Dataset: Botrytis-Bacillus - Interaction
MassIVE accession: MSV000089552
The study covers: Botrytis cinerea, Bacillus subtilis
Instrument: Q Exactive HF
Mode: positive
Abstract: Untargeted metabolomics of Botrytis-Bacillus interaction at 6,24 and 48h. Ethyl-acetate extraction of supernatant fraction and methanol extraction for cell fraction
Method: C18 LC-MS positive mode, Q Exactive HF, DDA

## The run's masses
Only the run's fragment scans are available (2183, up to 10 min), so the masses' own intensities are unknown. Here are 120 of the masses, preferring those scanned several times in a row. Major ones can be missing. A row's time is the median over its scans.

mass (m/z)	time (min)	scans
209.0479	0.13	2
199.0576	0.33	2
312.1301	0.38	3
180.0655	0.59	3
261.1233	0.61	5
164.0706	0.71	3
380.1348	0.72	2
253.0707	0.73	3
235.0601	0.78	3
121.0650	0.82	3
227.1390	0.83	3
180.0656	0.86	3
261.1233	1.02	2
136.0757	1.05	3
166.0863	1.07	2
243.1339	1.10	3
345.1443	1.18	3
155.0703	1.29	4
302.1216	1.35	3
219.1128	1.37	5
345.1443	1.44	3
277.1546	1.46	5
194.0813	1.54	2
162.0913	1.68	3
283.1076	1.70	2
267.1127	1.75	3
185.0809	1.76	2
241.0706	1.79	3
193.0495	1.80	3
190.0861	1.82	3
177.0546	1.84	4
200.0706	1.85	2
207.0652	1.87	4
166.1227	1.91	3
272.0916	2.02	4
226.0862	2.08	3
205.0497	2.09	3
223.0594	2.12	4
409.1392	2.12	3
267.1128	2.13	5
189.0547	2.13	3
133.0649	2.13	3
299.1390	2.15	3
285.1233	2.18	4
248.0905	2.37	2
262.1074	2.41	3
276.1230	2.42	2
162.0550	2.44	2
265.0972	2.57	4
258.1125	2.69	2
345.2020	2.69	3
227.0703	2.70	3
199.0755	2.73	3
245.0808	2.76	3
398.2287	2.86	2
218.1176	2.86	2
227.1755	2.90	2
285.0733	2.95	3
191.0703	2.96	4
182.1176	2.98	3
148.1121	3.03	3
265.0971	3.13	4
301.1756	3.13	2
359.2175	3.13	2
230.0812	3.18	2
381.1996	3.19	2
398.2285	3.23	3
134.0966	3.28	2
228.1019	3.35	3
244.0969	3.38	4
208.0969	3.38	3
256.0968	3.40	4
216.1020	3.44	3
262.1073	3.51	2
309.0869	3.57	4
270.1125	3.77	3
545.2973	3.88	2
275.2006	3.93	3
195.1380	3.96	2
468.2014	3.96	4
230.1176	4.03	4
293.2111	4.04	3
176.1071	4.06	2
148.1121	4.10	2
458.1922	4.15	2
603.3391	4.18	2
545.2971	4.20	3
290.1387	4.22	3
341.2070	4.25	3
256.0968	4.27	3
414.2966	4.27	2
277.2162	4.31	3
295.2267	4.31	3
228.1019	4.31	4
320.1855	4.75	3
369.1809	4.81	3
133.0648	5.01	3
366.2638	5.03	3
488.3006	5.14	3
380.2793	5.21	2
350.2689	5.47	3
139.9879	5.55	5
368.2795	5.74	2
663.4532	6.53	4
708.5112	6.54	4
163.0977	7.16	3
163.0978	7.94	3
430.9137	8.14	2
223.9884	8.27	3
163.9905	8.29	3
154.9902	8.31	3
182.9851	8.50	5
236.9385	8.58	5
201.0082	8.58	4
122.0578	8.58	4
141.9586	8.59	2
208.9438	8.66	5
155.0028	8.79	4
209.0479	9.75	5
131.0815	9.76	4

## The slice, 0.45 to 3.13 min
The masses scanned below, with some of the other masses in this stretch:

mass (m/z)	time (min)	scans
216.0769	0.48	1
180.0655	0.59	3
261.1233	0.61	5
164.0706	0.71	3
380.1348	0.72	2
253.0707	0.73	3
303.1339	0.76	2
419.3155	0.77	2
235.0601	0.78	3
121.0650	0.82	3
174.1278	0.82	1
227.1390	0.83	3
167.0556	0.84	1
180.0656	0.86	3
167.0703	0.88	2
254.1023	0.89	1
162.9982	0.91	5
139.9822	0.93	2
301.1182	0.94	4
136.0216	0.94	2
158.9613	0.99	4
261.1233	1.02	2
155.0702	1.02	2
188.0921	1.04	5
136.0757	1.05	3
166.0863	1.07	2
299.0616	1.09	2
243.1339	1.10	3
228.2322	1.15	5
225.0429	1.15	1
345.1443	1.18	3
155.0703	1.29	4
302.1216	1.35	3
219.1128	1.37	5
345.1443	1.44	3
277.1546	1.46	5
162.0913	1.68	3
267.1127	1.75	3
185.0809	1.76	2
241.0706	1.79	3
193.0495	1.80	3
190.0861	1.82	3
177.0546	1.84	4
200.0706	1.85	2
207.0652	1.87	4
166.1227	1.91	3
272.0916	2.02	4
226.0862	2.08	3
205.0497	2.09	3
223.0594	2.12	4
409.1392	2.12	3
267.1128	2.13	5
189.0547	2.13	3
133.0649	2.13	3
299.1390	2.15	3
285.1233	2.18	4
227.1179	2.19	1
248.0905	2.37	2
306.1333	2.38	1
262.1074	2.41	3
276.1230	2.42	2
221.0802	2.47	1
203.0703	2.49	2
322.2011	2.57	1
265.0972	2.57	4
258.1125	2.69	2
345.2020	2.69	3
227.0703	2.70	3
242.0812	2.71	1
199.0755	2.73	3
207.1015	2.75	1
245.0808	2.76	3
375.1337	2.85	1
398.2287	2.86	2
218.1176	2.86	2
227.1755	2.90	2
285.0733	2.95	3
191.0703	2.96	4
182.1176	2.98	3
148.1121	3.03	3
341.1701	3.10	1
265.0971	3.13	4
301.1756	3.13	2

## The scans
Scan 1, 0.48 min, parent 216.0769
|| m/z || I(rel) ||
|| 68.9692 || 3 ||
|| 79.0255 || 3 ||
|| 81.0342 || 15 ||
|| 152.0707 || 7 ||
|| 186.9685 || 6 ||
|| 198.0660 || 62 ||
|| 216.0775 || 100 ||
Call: Ion C11H10N3O2+, likely [M+H]+ of C11H9N3O2; structure open.
Structure candidates for C11H9N3O2 [M+H]+, most likely first:
Pirquinozol, O=c1[nH]c2ccccc2c2cc(CO)nn12 (11%)
N-(3-hydroxy-2-pyridinyl)pyridine-3-carboxamide, O=C(Nc1ncccc1O)c1cccnc1 (8%)
O=C(Nc1ccccc1O)c1cccnn1 (in silico) (6%)
not listed (75%)
Peak assignments:
81.0342 C5H5O+
198.0660 C11H8N3O+ (H2O lost)
216.0775 precursor

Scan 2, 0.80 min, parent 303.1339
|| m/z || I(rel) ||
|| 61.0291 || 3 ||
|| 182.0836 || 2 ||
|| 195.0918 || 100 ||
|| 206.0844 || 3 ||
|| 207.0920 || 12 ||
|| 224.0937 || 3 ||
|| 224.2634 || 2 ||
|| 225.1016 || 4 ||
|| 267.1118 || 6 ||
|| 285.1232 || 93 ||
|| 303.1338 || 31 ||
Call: [M+H]+ of C16H18N2O4; best candidate, uncertain: Aspergillspin B, OCC(O)C(O)CC(O)c1nccc2c1[nH]c1ccccc12. Class: Harmala alkaloids.
Structure candidates for C16H18N2O4 [M+H]+, most likely first:
Aspergillspin B, OCC(O)C(O)CC(O)c1nccc2c1[nH]c1ccccc12 (61%)
not listed (39%)
Peak assignments:
195.0918 C13H11N2+
207.0920 C14H11N2+
285.1232 C16H17N2O3+ (H2O lost)
303.1338 precursor

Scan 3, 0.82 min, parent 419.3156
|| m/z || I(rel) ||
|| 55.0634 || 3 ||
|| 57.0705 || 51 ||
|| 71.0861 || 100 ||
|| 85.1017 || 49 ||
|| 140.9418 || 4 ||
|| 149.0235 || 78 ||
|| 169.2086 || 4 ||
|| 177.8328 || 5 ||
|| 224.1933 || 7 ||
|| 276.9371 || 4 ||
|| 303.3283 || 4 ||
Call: Ion C26H43O4+, likely [M+H]+ of C26H42O4; structure open. Class: Benzene and substituted derivatives.
Peak assignments:
57.0705 C4H9+
71.0861 C5H11+
85.1017 C6H13+
149.0235 C8H5O3+

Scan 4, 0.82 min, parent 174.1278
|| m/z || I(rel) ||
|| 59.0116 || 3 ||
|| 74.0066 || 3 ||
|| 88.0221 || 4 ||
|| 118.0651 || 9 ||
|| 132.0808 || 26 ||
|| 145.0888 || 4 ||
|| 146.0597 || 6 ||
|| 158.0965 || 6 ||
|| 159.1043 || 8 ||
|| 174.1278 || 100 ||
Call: [M+H]+ of C12H15N, probably 2,2,4-Trimethyl-1,2-dihydroquinoline, CC1=CC(C)(C)Nc2ccccc21.
Structure candidates for C12H15N [M+H]+, most likely first:
2,2,4-Trimethyl-1,2-dihydroquinoline, CC1=CC(C)(C)Nc2ccccc21 (74%)
not listed (26%)
Peak assignments:
118.0651 C8H8N+ (C4H8 lost)
132.0808 C9H10N+ (C3H6 lost)
145.0888 C10H11N+•
158.0965 C11H12N+ (CH4 lost)
159.1043 C11H13N+•
174.1278 precursor

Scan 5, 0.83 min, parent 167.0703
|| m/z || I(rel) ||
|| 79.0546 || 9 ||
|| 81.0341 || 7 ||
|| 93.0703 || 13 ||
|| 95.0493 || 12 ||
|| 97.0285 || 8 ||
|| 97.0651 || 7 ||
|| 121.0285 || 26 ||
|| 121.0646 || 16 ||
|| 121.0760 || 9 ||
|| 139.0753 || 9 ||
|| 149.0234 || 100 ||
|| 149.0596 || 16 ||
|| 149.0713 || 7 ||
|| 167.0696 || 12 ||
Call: Ion formula C9H11O3+; adduct and structure open.

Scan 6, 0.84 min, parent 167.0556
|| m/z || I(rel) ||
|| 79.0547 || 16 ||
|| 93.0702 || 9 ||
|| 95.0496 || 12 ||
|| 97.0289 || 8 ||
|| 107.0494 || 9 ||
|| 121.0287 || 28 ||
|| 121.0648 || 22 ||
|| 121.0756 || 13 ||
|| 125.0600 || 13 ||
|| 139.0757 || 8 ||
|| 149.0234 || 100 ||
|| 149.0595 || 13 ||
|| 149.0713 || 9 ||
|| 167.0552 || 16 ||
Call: No annotation.

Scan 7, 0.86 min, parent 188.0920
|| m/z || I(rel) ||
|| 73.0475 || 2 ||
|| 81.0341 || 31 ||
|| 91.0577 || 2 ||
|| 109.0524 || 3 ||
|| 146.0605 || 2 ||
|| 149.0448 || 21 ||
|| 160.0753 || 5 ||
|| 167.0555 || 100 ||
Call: Likely siloxane background ion.

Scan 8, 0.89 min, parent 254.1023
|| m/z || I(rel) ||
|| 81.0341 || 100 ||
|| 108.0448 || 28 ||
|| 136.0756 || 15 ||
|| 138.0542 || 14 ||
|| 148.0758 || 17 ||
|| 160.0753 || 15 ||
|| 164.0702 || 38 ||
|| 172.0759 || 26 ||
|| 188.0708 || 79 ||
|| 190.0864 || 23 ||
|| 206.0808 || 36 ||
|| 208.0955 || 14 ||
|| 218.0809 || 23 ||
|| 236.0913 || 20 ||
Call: Ion C12H16NO5+, likely [M+H]+ of C12H15NO5; structure open.
Structure candidates for C12H15NO5 [M+H]+, most likely first:
O=Cc1ccc2n1CC1(CC(O)C(CO)O1)OC2 (27%)
O=Cc1ccc2n1CC1(CC(O)C(O)CO1)OC2 (15%)
O=Cc1ccc2n1CC1(CC2)OC(O)C(CO)O1 (5%)
not listed (53%)
Peak assignments:
81.0341 C5H5O+
108.0448 C6H6NO+
136.0756 C8H10NO+
148.0758 C9H10NO+
160.0753 C10H10NO+ (C2H6O4 lost)
164.0702 C9H10NO2+ (C3H6O3 lost)
172.0759 C11H10NO+
188.0708 C11H10NO2+
190.0864 C11H12NO2+ (CH2O2 + H2O lost)
206.0808 C11H12NO3+ (CH4O2 lost)
218.0809 C12H12NO3+ (2 H2O lost)
236.0913 C12H14NO4+ (H2O lost)

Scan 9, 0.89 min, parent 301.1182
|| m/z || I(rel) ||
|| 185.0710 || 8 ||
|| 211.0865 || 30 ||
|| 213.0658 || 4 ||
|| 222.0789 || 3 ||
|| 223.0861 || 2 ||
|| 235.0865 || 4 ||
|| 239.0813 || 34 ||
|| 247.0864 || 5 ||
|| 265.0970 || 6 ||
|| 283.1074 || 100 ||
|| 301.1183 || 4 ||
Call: [M+H]+ of C16H16N2O4; best candidate, uncertain: 3,4,5-trihydroxy-1-(9H-pyrido[3,4-b]indol-1-yl)pentan-1-one, O=C(CC(O)C(O)CO)c1nccc2c1[nH]c1ccccc12. Class: Harmala alkaloids.
Structure candidates for C16H16N2O4 [M+H]+, most likely first:
3,4,5-trihydroxy-1-(9H-pyrido[3,4-b]indol-1-yl)pentan-1-one, O=C(CC(O)C(O)CO)c1nccc2c1[nH]c1ccccc12 (64%)
3,4,5-trihydroxy-2-(9H-pyrido[3,4-b]indol-1-yl)pentanal, O=CC(c1nccc2c1[nH]c1ccccc12)C(O)C(O)CO (3%)
not listed (33%)
Peak assignments:
185.0710 C11H9N2O+
211.0865 C13H11N2O+ (C3H6O3 lost)
235.0865 C15H11N2O+
239.0813 C14H11N2O2+ (C2H6O2 lost)
247.0864 C16H11N2O+ (3 H2O lost)
265.0970 C16H13N2O2+ (2 H2O lost)
283.1074 C16H15N2O3+ (H2O lost)
301.1183 precursor

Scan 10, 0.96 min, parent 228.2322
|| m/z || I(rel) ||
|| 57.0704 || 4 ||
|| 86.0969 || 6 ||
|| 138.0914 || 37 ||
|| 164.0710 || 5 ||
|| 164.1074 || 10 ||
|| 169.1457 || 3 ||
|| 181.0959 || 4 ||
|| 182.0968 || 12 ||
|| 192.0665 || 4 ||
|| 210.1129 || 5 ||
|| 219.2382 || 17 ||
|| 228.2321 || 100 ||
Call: Tentative composition C14H30NO+. This scan alone may not settle the call.

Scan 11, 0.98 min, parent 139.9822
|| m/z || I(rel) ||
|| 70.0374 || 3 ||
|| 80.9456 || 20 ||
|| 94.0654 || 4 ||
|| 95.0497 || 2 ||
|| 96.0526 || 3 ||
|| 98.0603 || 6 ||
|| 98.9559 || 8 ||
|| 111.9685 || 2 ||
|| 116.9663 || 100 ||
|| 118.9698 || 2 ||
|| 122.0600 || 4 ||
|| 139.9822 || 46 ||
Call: Likely inorganic or metal-containing ion.

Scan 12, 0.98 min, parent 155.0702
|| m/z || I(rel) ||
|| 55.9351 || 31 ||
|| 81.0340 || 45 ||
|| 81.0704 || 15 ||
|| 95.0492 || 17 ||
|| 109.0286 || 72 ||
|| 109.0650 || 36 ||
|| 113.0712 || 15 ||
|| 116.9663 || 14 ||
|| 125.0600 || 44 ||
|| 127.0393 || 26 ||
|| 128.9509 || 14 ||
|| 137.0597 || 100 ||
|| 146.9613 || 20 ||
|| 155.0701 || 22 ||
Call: Ion C8H11O3+, likely [M+H]+ of C8H10O3; structure open.
Peak assignments:
81.0340 C5H5O+ (C3H6O2 lost)
81.0704 C6H9+ (C2H2O3 lost)
95.0492 C6H7O+ (C2H4O2 lost)
109.0286 C6H5O2+ (C2H6O lost)
109.0650 C7H9O+ (CH2O2 lost)
125.0600 C7H9O2+ (CH2O lost)
127.0393 C6H7O3+ (C2H4 lost)
137.0597 C8H9O2+ (H2O lost)
155.0701 precursor

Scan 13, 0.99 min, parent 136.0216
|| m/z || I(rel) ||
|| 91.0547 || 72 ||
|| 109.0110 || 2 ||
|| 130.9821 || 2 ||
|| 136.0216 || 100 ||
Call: Tentative composition C7H6NS+.

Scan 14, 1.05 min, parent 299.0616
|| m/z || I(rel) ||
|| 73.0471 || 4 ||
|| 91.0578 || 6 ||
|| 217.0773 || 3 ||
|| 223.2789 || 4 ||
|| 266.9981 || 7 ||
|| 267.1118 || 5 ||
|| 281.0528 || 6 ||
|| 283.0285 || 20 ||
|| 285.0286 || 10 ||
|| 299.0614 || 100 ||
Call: Likely metal adduct ion.

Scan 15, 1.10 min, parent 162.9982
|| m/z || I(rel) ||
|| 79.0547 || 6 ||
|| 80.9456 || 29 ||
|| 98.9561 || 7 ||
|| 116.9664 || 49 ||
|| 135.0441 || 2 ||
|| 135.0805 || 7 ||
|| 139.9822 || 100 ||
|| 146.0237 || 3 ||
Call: Likely inorganic or metal-containing ion.

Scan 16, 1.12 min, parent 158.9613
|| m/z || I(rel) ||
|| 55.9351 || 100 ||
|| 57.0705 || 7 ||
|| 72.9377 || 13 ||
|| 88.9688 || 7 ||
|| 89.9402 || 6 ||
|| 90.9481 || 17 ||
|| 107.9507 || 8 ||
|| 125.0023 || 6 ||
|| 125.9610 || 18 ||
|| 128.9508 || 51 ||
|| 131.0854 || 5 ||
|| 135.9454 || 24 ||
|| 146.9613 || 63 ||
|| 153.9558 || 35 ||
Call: Likely salt cluster ion.

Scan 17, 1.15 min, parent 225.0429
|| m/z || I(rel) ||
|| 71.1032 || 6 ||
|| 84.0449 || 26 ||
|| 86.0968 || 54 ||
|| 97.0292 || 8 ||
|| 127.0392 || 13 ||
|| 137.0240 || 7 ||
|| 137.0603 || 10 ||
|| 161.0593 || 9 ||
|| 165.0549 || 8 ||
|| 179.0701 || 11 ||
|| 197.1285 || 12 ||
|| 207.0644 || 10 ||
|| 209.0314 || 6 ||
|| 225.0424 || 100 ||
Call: Low-mass fragments fit 137.0603 C8H9O2+, 84.0449 C4H6NO+. Often a marker: 84.0449 (glutamate or glutamine fragment); isomers are possible.

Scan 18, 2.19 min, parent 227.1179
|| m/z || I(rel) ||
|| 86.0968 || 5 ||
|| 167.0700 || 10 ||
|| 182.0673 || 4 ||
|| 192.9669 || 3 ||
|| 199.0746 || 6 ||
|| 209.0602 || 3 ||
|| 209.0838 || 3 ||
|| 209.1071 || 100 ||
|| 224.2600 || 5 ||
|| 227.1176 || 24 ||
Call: Ion formula C14H15N2O+; adduct and structure open.
Peak assignments:
209.1071 C14H13N2+ (H2O lost)
227.1176 precursor

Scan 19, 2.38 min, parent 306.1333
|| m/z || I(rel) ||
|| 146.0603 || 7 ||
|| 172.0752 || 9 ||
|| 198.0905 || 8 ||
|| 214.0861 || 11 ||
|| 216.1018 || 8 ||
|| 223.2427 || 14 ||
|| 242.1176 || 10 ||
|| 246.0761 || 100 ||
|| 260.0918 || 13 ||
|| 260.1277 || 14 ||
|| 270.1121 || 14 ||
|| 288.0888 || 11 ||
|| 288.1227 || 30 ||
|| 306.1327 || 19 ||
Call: Ion C16H20NO5+, likely [M+H]+ of C16H19NO5; structure open.
Peak assignments:
146.0603 C9H8NO+
172.0752 C11H10NO+
214.0861 C13H12NO2+ (C3H8O3 lost)
216.1018 C13H14NO2+ (C3H6O3 lost)
242.1176 C15H16NO2+ (CH2O2 + H2O lost)
246.0761 C13H12NO4+ (C3H8O lost)
260.0918 C14H14NO4+ (C2H6O lost)
270.1121 C16H16NO3+ (2 H2O lost)
306.1327 precursor

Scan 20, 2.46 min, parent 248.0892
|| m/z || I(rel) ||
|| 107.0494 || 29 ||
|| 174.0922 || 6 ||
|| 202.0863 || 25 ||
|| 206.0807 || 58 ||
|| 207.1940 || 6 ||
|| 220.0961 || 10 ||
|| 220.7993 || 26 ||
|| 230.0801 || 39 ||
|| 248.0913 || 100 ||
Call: Ion formula C11H15NNaO4+; adduct and structure open. This ion alone may not settle the call.
Peak assignments:
107.0494 C7H7O+
174.0922 C11H12NO+
206.0807 C11H12NO3+
230.0801 C11H13NNaO3+ (H2O lost)
248.0913 precursor

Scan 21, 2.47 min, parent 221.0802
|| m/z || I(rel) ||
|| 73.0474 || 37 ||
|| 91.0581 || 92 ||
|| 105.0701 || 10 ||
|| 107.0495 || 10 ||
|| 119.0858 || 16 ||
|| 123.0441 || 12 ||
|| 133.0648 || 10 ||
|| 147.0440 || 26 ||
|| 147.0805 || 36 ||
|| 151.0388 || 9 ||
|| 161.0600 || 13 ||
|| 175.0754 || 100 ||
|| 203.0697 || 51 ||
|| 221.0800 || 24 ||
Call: Ion formula C12H13O4+; adduct and structure open.
Peak assignments:
105.0701 C8H9+
107.0495 C7H7O+
119.0858 C9H11+
123.0441 C7H7O2+ (C5H6O2 lost)
133.0648 C9H9O+ (C3H4O3 lost)
147.0440 C9H7O2+ (C3H6O2 lost)
147.0805 C10H11O+ (C2H2O3 lost)
151.0388 C8H7O3+ (C4H6O lost)
161.0600 C10H9O2+ (C2H4O2 lost)
175.0754 C11H11O2+ (CH2O2 lost)
221.0800 precursor

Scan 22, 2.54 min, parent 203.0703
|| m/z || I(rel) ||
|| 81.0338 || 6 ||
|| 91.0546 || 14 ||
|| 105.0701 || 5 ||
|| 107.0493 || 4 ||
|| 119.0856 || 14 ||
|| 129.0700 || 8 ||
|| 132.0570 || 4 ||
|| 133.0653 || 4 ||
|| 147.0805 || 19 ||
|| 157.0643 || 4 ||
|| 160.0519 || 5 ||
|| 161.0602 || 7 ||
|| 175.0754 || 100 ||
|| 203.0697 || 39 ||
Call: Level 3: related to the [M+H]+ ion of 4-Methylcoumarin, Cc1cc(=O)oc2ccccc12, with +C2H2O (+42.0106 Da). 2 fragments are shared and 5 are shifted. Likely C12H10O3, observed as [M+H]+. The scaffold is a hypothesis.
Peak assignments:
91.0546 C7H7+
105.0701 C8H9+ (C4H2O3 lost)
133.0653 C9H9O+ (C3H2O2 lost)
147.0805 C10H11O+ (C2O2 lost)
161.0602 C10H9O2+ (C2H2O lost)
175.0754 C11H11O2+ (CO lost)
203.0697 precursor

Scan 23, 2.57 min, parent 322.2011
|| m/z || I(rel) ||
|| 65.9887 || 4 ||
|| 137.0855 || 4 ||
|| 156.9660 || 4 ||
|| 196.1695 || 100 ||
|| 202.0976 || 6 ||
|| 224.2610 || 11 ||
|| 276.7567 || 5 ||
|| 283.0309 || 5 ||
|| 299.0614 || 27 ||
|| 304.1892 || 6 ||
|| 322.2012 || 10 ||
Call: Tentative composition C18H28NO4+.
Peak assignments:
196.1695 C12H22NO+
322.2012 precursor

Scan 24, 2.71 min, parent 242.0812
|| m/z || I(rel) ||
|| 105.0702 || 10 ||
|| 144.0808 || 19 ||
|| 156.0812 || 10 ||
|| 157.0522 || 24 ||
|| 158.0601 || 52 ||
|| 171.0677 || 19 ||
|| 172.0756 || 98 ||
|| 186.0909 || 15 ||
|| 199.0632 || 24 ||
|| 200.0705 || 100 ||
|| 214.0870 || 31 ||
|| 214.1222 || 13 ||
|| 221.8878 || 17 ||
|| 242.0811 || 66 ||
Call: Ion C14H12NO3+, likely [M+H]+ of C14H11NO3; structure open.
Peak assignments:
105.0702 C8H9+
144.0808 C10H10N+ (C4H2O3 lost)
156.0812 C11H10N+ (C3H2O3 lost)
157.0522 C10H7NO+•
158.0601 C10H8NO+ (C4H4O2 lost)
171.0677 C11H9NO+•
172.0756 C11H10NO+ (C3H2O2 lost)
186.0909 C12H12NO+ (C2O2 lost)
199.0632 C12H9NO2+•
200.0705 C12H10NO2+ (C2H2O lost)
214.0870 C13H12NO2+ (CO lost)
242.0811 precursor

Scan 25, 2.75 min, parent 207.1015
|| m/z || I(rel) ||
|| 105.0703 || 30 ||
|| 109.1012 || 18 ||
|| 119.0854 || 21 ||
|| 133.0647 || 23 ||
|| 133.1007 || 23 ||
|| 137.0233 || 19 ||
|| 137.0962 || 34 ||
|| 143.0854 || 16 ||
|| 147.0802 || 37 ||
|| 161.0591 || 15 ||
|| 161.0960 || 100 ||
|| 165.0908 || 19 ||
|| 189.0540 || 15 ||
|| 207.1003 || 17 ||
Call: Ion formula C12H15O3+; adduct and structure open.
Peak assignments:
105.0703 C8H9+
109.1012 C8H13+ (C4H2O3 lost)
119.0854 C9H11+ (C3H4O3 lost)
133.0647 C9H9O+ (C3H6O2 lost)
133.1007 C10H13+ (C2H2O3 lost)
137.0233 C7H5O3+ (C5H10 lost)
137.0962 C9H13O+ (C3H2O2 lost)
143.0854 C11H11+ (CH2O2 + H2O lost)
147.0802 C10H11O+ (C2H4O2 lost)
161.0591 C10H9O2+ (C2H6O lost)
161.0960 C11H13O+ (CH2O2 lost)
165.0908 C10H13O2+ (C2H2O lost)
207.1003 precursor

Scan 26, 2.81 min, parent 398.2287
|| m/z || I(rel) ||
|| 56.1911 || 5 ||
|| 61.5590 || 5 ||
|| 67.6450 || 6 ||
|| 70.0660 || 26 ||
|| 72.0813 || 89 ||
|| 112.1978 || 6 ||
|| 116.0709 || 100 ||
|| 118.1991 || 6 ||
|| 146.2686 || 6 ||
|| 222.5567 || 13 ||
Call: Ion C19H32N3O6+, likely [M+H]+ of C19H31N3O6; structure open. Class: Carboxylic acids and derivatives.
Peak assignments:
70.0660 C4H8N+
72.0813 C4H10N+
116.0709 C5H10NO2+

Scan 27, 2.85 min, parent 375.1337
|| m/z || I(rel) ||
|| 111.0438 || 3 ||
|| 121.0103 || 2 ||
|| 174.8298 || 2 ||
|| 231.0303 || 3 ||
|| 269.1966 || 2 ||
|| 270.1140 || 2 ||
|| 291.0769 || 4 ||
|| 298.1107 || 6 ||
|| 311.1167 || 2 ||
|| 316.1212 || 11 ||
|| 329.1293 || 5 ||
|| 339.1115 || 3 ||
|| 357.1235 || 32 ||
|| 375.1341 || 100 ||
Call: Tentative composition C22H19N2O4+.
Peak assignments:
111.0438 C6H7O2+
270.1140 C16H16NO3+
291.0769 C17H11N2O3+ (C5H8O lost)
298.1107 C20H14N2O+•
316.1212 C20H16N2O2+•
329.1293 C21H17N2O2+ (CH2O2 lost)
357.1235 C22H17N2O3+ (H2O lost)
375.1341 precursor

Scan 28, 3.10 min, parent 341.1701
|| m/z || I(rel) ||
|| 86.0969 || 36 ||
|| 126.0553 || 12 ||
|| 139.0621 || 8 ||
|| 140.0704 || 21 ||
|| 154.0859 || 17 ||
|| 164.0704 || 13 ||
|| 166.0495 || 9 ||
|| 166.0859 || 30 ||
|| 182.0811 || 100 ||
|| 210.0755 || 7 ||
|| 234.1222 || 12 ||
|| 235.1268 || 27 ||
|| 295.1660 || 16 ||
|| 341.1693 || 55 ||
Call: Neutral losses: CH2O2 to 295.1660. Low-mass fragments fit 139.0621 C5H7N4O+, 126.0553 C6H8NO2+, 86.0969 C5H12N+. Often a marker: 86.0969 (leucine or isoleucine immonium); isomers are possible.

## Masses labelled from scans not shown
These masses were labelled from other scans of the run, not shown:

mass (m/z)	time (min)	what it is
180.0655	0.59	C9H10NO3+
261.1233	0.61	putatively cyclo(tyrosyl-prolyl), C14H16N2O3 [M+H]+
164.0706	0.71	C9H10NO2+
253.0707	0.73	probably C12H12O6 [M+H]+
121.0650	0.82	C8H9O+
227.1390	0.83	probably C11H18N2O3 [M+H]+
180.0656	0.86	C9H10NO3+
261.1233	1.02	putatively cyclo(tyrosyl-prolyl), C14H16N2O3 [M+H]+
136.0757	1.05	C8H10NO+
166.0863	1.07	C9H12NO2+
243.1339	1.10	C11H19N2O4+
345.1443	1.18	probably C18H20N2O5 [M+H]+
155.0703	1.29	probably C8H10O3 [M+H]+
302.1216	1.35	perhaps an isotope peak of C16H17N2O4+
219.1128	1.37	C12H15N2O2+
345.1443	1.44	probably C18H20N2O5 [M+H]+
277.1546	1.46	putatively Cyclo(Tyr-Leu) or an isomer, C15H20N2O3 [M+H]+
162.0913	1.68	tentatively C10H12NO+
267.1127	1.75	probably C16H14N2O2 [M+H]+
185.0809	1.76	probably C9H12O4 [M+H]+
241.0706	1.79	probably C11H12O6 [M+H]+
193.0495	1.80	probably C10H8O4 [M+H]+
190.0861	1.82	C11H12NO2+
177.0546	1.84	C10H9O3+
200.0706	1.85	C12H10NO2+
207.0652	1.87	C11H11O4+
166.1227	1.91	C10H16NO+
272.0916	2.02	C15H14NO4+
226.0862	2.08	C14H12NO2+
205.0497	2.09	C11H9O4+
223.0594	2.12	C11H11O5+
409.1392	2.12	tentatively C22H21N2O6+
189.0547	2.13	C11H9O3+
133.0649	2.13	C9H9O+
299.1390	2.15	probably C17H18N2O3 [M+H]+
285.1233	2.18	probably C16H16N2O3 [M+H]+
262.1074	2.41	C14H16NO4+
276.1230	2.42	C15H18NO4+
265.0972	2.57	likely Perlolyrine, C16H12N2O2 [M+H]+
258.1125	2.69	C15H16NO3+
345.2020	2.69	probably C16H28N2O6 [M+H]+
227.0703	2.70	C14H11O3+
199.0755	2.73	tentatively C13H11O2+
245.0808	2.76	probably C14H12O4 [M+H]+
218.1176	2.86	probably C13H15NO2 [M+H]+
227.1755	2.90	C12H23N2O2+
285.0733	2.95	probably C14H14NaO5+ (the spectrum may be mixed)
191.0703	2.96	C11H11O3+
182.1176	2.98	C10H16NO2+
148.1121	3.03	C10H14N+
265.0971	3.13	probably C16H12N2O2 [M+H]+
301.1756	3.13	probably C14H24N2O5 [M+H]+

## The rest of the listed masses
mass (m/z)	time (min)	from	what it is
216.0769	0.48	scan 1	probably C11H9N3O2 [M+H]+
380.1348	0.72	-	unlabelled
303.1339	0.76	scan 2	tentatively Aspergillspin B, C16H18N2O4 [M+H]+
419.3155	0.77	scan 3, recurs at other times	probably C26H42O4 [M+H]+ (perhaps background, or a peak's tail)
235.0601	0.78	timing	probably [M+H-H2O]+ of the molecule that gives 253.0707 (C12H12O6)
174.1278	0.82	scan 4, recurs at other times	likely 2,2,4-Trimethyl-1,2-dihydroquinoline, C12H15N [M+H]+, usually a lab contaminant (perhaps background, or a peak's tail)
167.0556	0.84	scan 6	unlabelled
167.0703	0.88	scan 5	probably C9H11O3+
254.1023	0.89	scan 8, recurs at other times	probably C12H15NO5 [M+H]+ (perhaps background, or a peak's tail)
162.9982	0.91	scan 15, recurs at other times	probably an inorganic or metal-containing ion (perhaps background, or a peak's tail)
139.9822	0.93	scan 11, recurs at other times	probably an inorganic or metal-containing ion (perhaps background, or a peak's tail)
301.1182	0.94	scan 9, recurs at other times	tentatively 3,4,5-trihydroxy-1-(9H-pyrido[3,4-b]indol-1-yl)pentan-1-one, C16H16N2O4 [M+H]+ (perhaps background, or a peak's tail)
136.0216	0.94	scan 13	tentatively C7H6NS+
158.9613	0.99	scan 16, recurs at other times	probably a salt cluster ion (perhaps background, or a peak's tail)
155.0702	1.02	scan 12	probably C8H10O3 [M+H]+
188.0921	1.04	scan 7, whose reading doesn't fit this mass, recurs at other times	unlabelled (perhaps background, or a peak's tail)
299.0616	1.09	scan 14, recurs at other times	probably a metal adduct ion (perhaps background, or a peak's tail)
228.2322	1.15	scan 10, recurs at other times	tentatively C14H30NO+ (perhaps background, or a peak's tail)
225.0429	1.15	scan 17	unlabelled
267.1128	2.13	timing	probably [M+H-H2O]+ of the molecule that gives 285.1233 (C16H16N2O3)
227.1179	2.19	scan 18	C14H15N2O+
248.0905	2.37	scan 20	probably C11H15NNaO4+
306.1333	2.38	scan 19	probably C16H19NO5 [M+H]+
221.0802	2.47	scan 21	C12H13O4+
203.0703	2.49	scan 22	probably C12H10O3 [M+H]+
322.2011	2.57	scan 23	tentatively C18H28NO4+
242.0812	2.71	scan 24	probably C14H11NO3 [M+H]+
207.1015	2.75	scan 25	C12H15O3+
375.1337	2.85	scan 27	tentatively C22H19N2O4+
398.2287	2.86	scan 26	probably C19H31N3O6 [M+H]+
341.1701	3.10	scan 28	unlabelled

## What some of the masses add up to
- At 0.73 min, 2 masses probably come from one molecule, C12H12O6: 253.0707 [M+H]+ and 235.0601 [M+H-H2O]+.
- At 2.18 min, 2 masses probably come from one molecule, C16H16N2O3: 285.1233 [M+H]+ and 267.1128 [M+H-H2O]+.